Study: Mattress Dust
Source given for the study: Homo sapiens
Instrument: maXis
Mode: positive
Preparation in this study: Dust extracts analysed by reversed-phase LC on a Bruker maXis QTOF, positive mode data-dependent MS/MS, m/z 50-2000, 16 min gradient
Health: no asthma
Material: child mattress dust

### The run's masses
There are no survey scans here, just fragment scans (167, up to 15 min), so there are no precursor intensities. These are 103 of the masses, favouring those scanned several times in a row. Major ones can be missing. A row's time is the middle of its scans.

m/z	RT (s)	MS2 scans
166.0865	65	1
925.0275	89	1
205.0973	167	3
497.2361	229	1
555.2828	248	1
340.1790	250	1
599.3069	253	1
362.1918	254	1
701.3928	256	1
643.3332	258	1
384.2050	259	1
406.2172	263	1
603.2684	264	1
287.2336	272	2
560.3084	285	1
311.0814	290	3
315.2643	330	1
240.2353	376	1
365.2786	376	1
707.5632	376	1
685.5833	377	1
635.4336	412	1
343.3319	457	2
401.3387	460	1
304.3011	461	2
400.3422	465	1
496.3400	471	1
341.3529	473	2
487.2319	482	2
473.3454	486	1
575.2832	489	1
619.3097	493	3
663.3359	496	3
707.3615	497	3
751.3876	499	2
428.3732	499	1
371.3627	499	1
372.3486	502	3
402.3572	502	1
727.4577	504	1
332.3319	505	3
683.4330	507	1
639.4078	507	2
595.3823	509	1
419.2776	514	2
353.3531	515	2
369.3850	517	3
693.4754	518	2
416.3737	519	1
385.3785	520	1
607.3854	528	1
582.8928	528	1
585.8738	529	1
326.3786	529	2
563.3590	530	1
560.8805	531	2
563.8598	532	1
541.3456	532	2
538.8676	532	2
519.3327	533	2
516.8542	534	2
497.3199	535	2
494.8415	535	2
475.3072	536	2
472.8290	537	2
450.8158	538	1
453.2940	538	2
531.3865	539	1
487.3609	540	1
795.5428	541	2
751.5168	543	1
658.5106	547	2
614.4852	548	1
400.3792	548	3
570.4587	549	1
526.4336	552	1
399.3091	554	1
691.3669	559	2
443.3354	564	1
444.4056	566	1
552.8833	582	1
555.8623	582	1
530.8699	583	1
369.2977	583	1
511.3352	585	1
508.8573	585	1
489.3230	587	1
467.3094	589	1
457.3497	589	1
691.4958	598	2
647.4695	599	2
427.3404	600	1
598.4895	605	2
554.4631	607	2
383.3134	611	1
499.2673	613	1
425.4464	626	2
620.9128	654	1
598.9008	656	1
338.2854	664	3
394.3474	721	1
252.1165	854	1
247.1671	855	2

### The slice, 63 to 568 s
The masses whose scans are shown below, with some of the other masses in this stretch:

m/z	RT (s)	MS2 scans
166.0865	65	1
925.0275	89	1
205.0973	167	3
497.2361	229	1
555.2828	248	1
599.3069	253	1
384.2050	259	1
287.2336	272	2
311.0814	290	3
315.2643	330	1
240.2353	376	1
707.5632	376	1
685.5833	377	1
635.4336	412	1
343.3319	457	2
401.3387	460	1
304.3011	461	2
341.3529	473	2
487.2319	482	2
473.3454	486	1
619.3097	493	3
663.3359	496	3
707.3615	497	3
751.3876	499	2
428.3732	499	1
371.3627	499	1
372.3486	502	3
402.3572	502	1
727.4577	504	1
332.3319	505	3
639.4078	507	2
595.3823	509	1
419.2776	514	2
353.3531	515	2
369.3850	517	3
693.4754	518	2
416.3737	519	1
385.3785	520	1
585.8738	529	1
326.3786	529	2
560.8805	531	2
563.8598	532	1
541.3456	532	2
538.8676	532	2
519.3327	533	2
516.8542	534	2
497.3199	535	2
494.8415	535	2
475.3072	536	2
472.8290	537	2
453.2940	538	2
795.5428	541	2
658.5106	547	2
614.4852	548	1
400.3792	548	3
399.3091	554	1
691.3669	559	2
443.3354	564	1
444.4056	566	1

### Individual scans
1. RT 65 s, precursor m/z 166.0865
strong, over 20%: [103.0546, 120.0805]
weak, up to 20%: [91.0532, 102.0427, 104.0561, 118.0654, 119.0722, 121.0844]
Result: Tentatively Phenylalanine, NC(Cc1ccccc1)C(=O)O (C9H11NO2, [M+H]+). Confidence 0.67.
Structure candidates for C9H11NO2 [M+H]+, most likely first: Phenylalanine, NC(Cc1ccccc1)C(=O)O: 0.67; none of these: 0.33
Peak formulas, by exact mass: 120.0805 C8H10N+ (CH2O2 lost); 118.0654 C8H8N+ (CH4O2 lost); 103.0546 C8H7+ (CH5NO2 lost); 91.0532 C7H7+ (C2H5NO2 lost)

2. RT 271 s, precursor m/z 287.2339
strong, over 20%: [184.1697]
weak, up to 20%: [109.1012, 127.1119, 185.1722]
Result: [M+H]+ of C15H30N2O3, probably carboxymethyl-dimethyl-[3-(octanoylamino)propyl]azanium, CCCCCCCC(=O)NCCC[N+](C)(C)CC(=O)[O-]. Confidence 0.82.
Structure candidates for C15H30N2O3 [M+H]+, most likely first: carboxymethyl-dimethyl-[3-(octanoylamino)propyl]azanium, CCCCCCCC(=O)NCCC[N+](C)(C)CC(=O)[O-]: 0.82; none of these: 0.18
Peak formulas, by exact mass: 184.1697 C11H22NO+ (piece *CCCNC(=O)CCCCCCC); 127.1119 C8H15O+ (piece *C(=O)CCCCCCC); 109.1012 C8H13+

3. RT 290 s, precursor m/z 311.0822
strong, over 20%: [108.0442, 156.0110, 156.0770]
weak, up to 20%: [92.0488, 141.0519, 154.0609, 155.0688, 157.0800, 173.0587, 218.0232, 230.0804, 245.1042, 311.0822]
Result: [M+H]+ of C12H14N4O4S, probably Sulfadimethoxine, COc1cc(NS(=O)(=O)c2ccc(N)cc2)nc(OC)n1. Confidence 0.78. Likely class: Benzene and substituted derivatives.
Structure candidates for C12H14N4O4S [M+H]+, most likely first: Sulfadimethoxine, COc1cc(NS(=O)(=O)c2ccc(N)cc2)nc(OC)n1: 0.78; sulphamoprine, COc1cc(OC)nc(NS(=O)(=O)c2ccc(N)cc2)n1: 0.09; Sulfadoxine, COc1ncnc(NS(=O)(=O)c2ccc(N)cc2)c1OC: 0.05; none of these: 0.08
Peak formulas, by exact mass: 311.0822 C12H15N4O4S+ (precursor); 245.1042 C12H13N4O2+ (H2O2S lost); 218.0232 C6H8N3O4S+ (piece *S(=O)(=O)Nc1cc(OC)nc(OC)n1); 156.0770 C6H10N3O2+ (piece *Nc1cc(OC)nc(OC)n1); 156.0110 C6H6NO2S+ (piece *S(=O)(=O)c1ccc(N)cc1); 154.0609 C6H8N3O2+ (piece *Nc1cc(OC)nc(OC)n1); 108.0442 C6H6NO+; 92.0488 C6H6N+ (piece *c1ccc(N)cc1)

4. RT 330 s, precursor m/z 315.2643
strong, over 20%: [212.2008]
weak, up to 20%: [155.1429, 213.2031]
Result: Tentatively 2-[3-(decanoylamino)propyl-dimethylazaniumyl]acetate, CCCCCCCCCC(=O)NCCC[N+](C)(C)CC(=O)[O-] (C17H34N2O3, [M+H]+). Confidence 0.54.
Structure candidates for C17H34N2O3 [M+H]+, most likely first: 2-[3-(decanoylamino)propyl-dimethylazaniumyl]acetate, CCCCCCCCCC(=O)NCCC[N+](C)(C)CC(=O)[O-]: 0.54; none of these: 0.46
Peak formulas, by exact mass: 212.2008 C13H26NO+; 155.1429 C10H19O+

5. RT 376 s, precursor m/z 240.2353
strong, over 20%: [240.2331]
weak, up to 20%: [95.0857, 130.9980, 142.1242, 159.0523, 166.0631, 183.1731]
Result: Ion C15H30NO+, likely [M+H]+ of C15H29NO; structure open. Confidence 0.72.
Peak formulas, by exact mass: 240.2331 C15H30NO+ (precursor); 183.1731 C12H23O+ (C3H7N lost); 142.1242 C8H16NO+ (C7H14 lost); 95.0857 C7H11+

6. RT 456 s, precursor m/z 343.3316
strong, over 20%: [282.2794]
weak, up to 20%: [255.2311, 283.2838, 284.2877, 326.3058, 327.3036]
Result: Ion C20H43N2O2+, likely [M+H]+ of C20H42N2O2; structure open. Confidence 0.99.
Peak formulas, by exact mass: 327.3036 C19H39N2O2+ (CH4 lost); 326.3058 C20H40NO2+ (NH3 lost); 282.2794 C18H36NO+ (C2H7NO lost); 255.2311 C16H31O2+ (C4H12N2 lost)

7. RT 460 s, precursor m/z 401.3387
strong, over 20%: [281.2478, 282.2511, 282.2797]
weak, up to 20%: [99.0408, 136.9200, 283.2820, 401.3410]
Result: Ion C22H45N2O4+, likely [M+H]+ of C22H44N2O4; structure open. Confidence 0.72.
Structure candidates for C22H44N2O4 [M+H]+, most likely first: CCCCCCCCCCCCCCCC(=O)NCCN(CCO)CC(=O)O: 0.46; none of these: 0.54
Peak formulas, by exact mass: 401.3410 C22H45N2O4+ (precursor); 282.2797 C18H36NO+; 281.2478 C18H33O2+

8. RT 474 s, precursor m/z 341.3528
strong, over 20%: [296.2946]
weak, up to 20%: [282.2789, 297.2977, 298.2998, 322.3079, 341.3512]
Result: [M+H]+ of C21H44N2O; probably N-[3-(dimethylamino)propyl]hexadecanamide, CCCCCCCCCCCCCCCC(=O)NCCCN(C)C or a near isomer. Confidence 0.70. Likely class: Fatty Acyls.
Peak formulas, by exact mass: 341.3512 C21H45N2O+ (precursor); 296.2946 C19H38NO+ (C2H7N lost); 282.2789 C18H36NO+ (C3H9N lost)

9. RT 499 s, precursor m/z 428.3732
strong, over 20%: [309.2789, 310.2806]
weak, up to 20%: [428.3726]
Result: Tentatively CCCCCCCCC=CCCCCCCCC(=O)OCC[N+](C)(CCO)CCO or a related isomer (C25H50NO4, [M]+). Confidence 0.59.
Peak formulas, by exact mass: 428.3726 C25H50NO4+ (precursor); 309.2789 C20H37O2+

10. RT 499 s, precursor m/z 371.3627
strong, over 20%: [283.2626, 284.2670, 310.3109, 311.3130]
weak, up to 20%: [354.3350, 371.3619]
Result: Ion C22H47N2O2+, likely [M+H]+ of C22H46N2O2; structure open. Confidence 0.97.
Peak formulas, by exact mass: 371.3619 C22H47N2O2+ (precursor); 354.3350 C22H44NO2+ (NH3 lost); 310.3109 C20H40NO+ (C2H7NO lost); 283.2626 C18H35O2+ (C4H12N2 lost)

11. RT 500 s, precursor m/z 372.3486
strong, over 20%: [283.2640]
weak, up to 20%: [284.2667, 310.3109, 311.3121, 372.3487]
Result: Ion C22H46NO3+, likely [M+H]+ of C22H45NO3; structure open. Confidence 0.82.
Structure candidates for C22H46NO3 [M]+, most likely first: 2-hexadecanoyloxyethyl-(2-hydroxyethyl)-dimethylazanium, CCCCCCCCCCCCCCCC(=O)OCC[N+](C)(C)CCO: 0.11; none of these: 0.89
Peak formulas, by exact mass: 372.3487 C22H46NO3+ (precursor); 310.3109 C20H40NO+ (C2H6O2 lost); 283.2640 C18H35O2+ (C4H11NO lost)

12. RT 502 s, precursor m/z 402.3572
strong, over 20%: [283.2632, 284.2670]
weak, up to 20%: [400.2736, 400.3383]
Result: Tentative composition C23H48NO4+. Confidence 0.78.
Structure candidates, most likely first: 2-hexadecanoyloxyethyl-bis(2-hydroxyethyl)-methylazanium, CCCCCCCCCCCCCCCC(=O)OCC[N+](C)(CCO)CCO as [M]+: 0.49; 2-[2-[2-(methylamino)ethoxy]ethoxy]ethyl hexadecanoate, CCCCCCCCCCCCCCCC(=O)OCCOCCOCCNC as [M+H]+: 0.06; none of these: 0.45
Peak formulas, by exact mass: 283.2632 C18H35O2+

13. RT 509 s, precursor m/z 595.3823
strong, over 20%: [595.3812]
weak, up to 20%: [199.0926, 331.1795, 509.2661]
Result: Tentative composition C33H55O9+. A better scan would help confirm this.

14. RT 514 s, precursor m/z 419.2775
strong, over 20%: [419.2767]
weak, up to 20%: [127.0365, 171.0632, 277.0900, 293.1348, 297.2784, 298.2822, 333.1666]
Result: Tentative composition C23H40NaO5+. Another ion of the same compound would help confirm this. Confidence 0.75.
Peak formulas, by exact mass: 419.2767 C23H40NaO5+ (precursor); 333.1666 C17H26NaO5+ (C6H14 lost); 297.2784 C19H37O2+; 293.1348 C14H22NaO5+; 127.0365 C4H8NaO3+

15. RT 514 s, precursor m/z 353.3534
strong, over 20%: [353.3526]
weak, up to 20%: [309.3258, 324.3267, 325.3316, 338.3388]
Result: Ion C22H45N2O+, likely [M+H]+ of C22H44N2O; structure open. Confidence 0.78.
Structure candidates, most likely first: 2-(2-heptadecyl-4,5-dihydroimidazol-1-yl)ethanol, CCCCCCCCCCCCCCCCCC1=NCCN1CCO as [M+H]+: 0.43; CCCCCCCCCCCCCCCC1=NCC[N+]1(CC)CCO as [M]+: 0.04; none of these: 0.53
Peak formulas, by exact mass: 353.3526 C22H45N2O+ (precursor); 324.3267 C21H42NO+ (CH3N lost); 309.3258 C20H41N2+ (C2H4O lost)

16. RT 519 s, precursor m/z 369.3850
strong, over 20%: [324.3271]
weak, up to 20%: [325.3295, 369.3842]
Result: [M+H]+ of C23H48N2O; probably Stearamidopropyl dimethylamine, CCCCCCCCCCCCCCCCCC(=O)NCCCN(C)C or a near isomer. Confidence 0.80. Likely class: Fatty Acyls.
Peak formulas, by exact mass: 369.3842 C23H49N2O+ (precursor); 324.3271 C21H42NO+ (C2H7N lost)

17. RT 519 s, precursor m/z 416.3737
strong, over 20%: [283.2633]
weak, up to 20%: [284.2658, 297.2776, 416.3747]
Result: Tentative composition C24H50NO4+. Confidence 0.71.
Peak formulas, by exact mass: 416.3747 C24H50NO4+ (precursor); 297.2776 C19H37O2+; 283.2633 C18H35O2+

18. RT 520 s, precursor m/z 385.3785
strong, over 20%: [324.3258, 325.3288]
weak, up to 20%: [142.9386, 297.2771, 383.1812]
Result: Ion C23H49N2O2+, likely [M+H]+ of C23H48N2O2; structure open. Confidence 0.71.
Structure candidates for C23H48N2O2 [M+H]+, most likely first: N,N-dimethyl-3-(octadecanoylamino)propan-1-amine oxide, CCCCCCCCCCCCCCCCCC(=O)NCCC[N+](C)(C)[O-]: 0.49; none of these: 0.51
Peak formulas, by exact mass: 324.3258 C21H42NO+ (C2H7NO lost); 297.2771 C19H37O2+ (C4H12N2 lost)

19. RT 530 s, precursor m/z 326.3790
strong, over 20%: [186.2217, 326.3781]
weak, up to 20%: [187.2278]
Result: [M]+ of C22H48N: Didecyl-dimethylammonium, CCCCCCCCCC[N+](C)(C)CCCCCCCCCC, or an isomer much like it. Confidence 0.96.
Peak formulas, by exact mass: 326.3781 C22H48N+ (precursor); 186.2217 C12H28N+

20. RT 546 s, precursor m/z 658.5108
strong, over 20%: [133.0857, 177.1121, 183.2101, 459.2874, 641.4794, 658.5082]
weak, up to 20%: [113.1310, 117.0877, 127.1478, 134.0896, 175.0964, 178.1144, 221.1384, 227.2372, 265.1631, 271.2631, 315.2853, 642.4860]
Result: Ion C33H72NO11+, likely [M+NH4]+ of C33H68O11; structure open. Confidence 0.96. Likely class: Organooxygen compounds.
Structure candidates for C33H68O11 [M+NH4]+, most likely first: C13-Alcohol-10-ethoxylate, CCCCCCCCCCCCCOCCOCCOCCOCCOCCOCCOCCOCCOCCOCCO: 0.26; CC(C)CCCCCCCCCCOCCOCCOCCOCCOCCOCCOCCOCCOCCOCCO: 0.09; none of these: 0.65
Peak formulas, by exact mass: 658.5082 C33H72NO11+ (precursor); 641.4794 C33H69O11+ (NH3 lost); 271.2631 C17H35O2+; 265.1631 C12H25O6+; 227.2372 C15H31O+; 221.1384 C10H21O5+; 183.2101 C13H27+; 177.1121 C8H17O4+; 175.0964 C8H15O4+; 133.0857 C6H13O3+; 127.1478 C9H19+; 113.1310 C8H17+

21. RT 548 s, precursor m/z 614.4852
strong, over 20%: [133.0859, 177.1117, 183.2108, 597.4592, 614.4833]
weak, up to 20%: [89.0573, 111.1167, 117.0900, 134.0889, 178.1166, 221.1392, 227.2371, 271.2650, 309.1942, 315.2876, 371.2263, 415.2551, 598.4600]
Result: Tentatively CCCCCCCCCCCCCOCCOCCOCCOCCOCCOCCOCCOCCOCCO or a related isomer (C31H64O10, [M+NH4]+). Confidence 0.51. Likely class: Organooxygen compounds.
Structure candidates for C31H64O10 [M+NH4]+, most likely first: CCCCCCCCCCCCCOCCOCCOCCOCCOCCOCCOCCOCCOCCO: 0.37; CC(C)CCCCCCCCCCOCCOCCOCCOCCOCCOCCOCCOCCOCCO: 0.06; CCCCCCCCCCC(C)COCCOCCOCCOCCOCCOCCOCCOCCOCCO: 0.04; none of these: 0.53
Peak formulas, by exact mass: 614.4833 C31H68NO10+ (precursor); 597.4592 C31H65O10+ (NH3 lost); 415.2551 C18H39O10+; 371.2263 C16H35O9+; 315.2876 C19H39O3+; 271.2650 C17H35O2+; 227.2371 C15H31O+; 221.1392 C10H21O5+; 183.2108 C13H27+; 177.1117 C8H17O4+; 133.0859 C6H13O3+; 117.0900 C6H13O2+; 111.1167 C8H15+

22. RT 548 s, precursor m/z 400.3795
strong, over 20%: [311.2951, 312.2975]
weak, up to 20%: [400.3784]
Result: Tentatively 2-hydroxyethyl-dimethyl-(2-octadecanoyloxyethyl)azanium, CCCCCCCCCCCCCCCCCC(=O)OCC[N+](C)(C)CCO or a related isomer (C24H50NO3, [M]+). Confidence 0.59.
Peak formulas, by exact mass: 400.3784 C24H50NO3+ (precursor); 311.2951 C20H39O2+ (C4H11NO lost)

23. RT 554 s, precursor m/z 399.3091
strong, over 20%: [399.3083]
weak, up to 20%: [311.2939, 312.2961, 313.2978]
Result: Tentatively 2-[2-[2-(2-tridecan-7-yloxyethoxy)ethoxy]ethoxy]ethanol, CCCCCCC(CCCCCC)OCCOCCOCCOCCO or a related isomer (C21H44O5, [M+Na]+). Another ion of the same compound would help confirm this. Confidence 0.52.
Peak formulas, by exact mass: 399.3083 C21H44NaO5+ (precursor); 311.2939 C20H39O2+

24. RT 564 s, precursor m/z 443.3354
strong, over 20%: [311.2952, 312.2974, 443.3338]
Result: Ion C23H48NaO6+, likely [M+Na]+ of C23H48O6; structure open. Confidence 0.85. Likely class: Organooxygen compounds. Another ion of the same compound would help confirm this.
Peak formulas, by exact mass: 443.3338 C23H48NaO6+ (precursor); 311.2952 C20H39O2+

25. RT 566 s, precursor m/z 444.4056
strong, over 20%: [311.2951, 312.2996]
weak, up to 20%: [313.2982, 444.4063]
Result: Tentative composition C26H54NO4+. Confidence 0.68.
Structure candidates for C26H54NO4 [M]+, most likely first: CCCCCCCCCCCCCCCCCC(=O)OCC[N+](C)(C)CCOCCO (in silico): 0.11; none of these: 0.89
Peak formulas, by exact mass: 444.4063 C26H54NO4+ (precursor); 311.2951 C20H39O2+

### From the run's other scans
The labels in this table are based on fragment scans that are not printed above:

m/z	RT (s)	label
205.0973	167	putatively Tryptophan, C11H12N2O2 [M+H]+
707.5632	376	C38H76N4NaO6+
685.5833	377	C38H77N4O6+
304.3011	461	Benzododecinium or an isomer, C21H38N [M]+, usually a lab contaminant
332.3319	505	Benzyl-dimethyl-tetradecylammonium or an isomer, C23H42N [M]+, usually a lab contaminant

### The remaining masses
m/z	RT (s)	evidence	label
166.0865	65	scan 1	tentatively Phenylalanine, C9H11NO2 [M+H]+
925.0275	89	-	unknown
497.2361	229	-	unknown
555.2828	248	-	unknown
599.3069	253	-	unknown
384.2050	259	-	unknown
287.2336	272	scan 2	likely carboxymethyl-dimethyl-[3-(octanoylamino)propyl]azanium, C15H30N2O3 [M+H]+, usually a lab contaminant
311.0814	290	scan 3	likely Sulfadimethoxine, C12H14N4O4S [M+H]+, often an added standard
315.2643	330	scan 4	tentatively 2-[3-(decanoylamino)propyl-dimethylazaniumyl]acetate, C17H34N2O3 [M+H]+, usually a lab contaminant
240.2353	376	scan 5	probably C15H29NO [M+H]+
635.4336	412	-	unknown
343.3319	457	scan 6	probably C20H42N2O2 [M+H]+
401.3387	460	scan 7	probably C22H44N2O4 [M+H]+
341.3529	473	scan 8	likely N-[3-(dimethylamino)propyl]hexadecanamide or an isomer, C21H44N2O [M+H]+, usually a lab contaminant
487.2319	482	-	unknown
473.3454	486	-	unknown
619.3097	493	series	probably an ethoxylated polymer, one of a series 44.026 Da apart in neutral mass
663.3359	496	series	probably an ethoxylated polymer, one of a series 44.026 Da apart in neutral mass
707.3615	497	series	probably an ethoxylated polymer, one of a series 44.026 Da apart in neutral mass
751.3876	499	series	probably an ethoxylated polymer, one of a series 44.026 Da apart in neutral mass
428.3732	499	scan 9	tentatively CCCCCCCCC=CCCCCCCCC(=O)OCC[N+](C)(CCO)CCO or an isomer, C25H50NO4 [M]+, usually a lab contaminant
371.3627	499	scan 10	probably C22H46N2O2 [M+H]+
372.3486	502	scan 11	probably C22H45NO3 [M+H]+
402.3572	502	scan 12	tentatively C23H48NO4+
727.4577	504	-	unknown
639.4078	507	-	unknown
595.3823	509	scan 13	tentatively C33H55O9+
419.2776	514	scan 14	tentatively C23H40NaO5+
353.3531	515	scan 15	probably C22H44N2O [M+H]+
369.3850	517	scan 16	likely Stearamidopropyl dimethylamine or an isomer, C23H48N2O [M+H]+, usually a lab contaminant
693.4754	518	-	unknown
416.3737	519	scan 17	tentatively C24H50NO4+
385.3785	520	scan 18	probably C23H48N2O2 [M+H]+
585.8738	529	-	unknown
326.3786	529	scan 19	Didecyl-dimethylammonium or an isomer, C22H48N [M]+, usually a lab contaminant
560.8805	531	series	probably an ethoxylated polymer, one of a series 44.026 Da apart in neutral mass
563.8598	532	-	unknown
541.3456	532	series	probably an ethoxylated polymer, one of a series 44.026 Da apart in neutral mass
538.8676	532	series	probably an ethoxylated polymer, one of a series 44.026 Da apart in neutral mass
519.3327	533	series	probably an ethoxylated polymer, one of a series 44.026 Da apart in neutral mass
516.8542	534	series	probably an ethoxylated polymer, one of a series 44.026 Da apart in neutral mass
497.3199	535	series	probably an ethoxylated polymer, one of a series 44.026 Da apart in neutral mass
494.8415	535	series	probably an ethoxylated polymer, one of a series 44.026 Da apart in neutral mass
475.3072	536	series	probably an ethoxylated polymer, one of a series 44.026 Da apart in neutral mass
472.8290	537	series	probably an ethoxylated polymer, one of a series 44.026 Da apart in neutral mass
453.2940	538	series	probably an ethoxylated polymer, one of a series 44.026 Da apart in neutral mass
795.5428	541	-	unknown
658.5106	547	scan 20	probably C33H68O11 [M+NH4]+
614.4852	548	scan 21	tentatively CCCCCCCCCCCCCOCCOCCOCCOCCOCCOCCOCCOCCOCCO or an isomer, C31H64O10 [M+NH4]+, usually a lab contaminant
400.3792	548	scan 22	tentatively 2-hydroxyethyl-dimethyl-(2-octadecanoyloxyethyl)azanium or an isomer, C24H50NO3 [M]+, usually a lab contaminant
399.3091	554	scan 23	tentatively 2-[2-[2-(2-tridecan-7-yloxyethoxy)ethoxy]ethoxy]ethanol or an isomer, C21H44O5 [M+Na]+, usually a lab contaminant
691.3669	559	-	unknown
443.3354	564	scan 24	probably C23H48O6 [M+Na]+
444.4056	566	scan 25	tentatively C26H54NO4+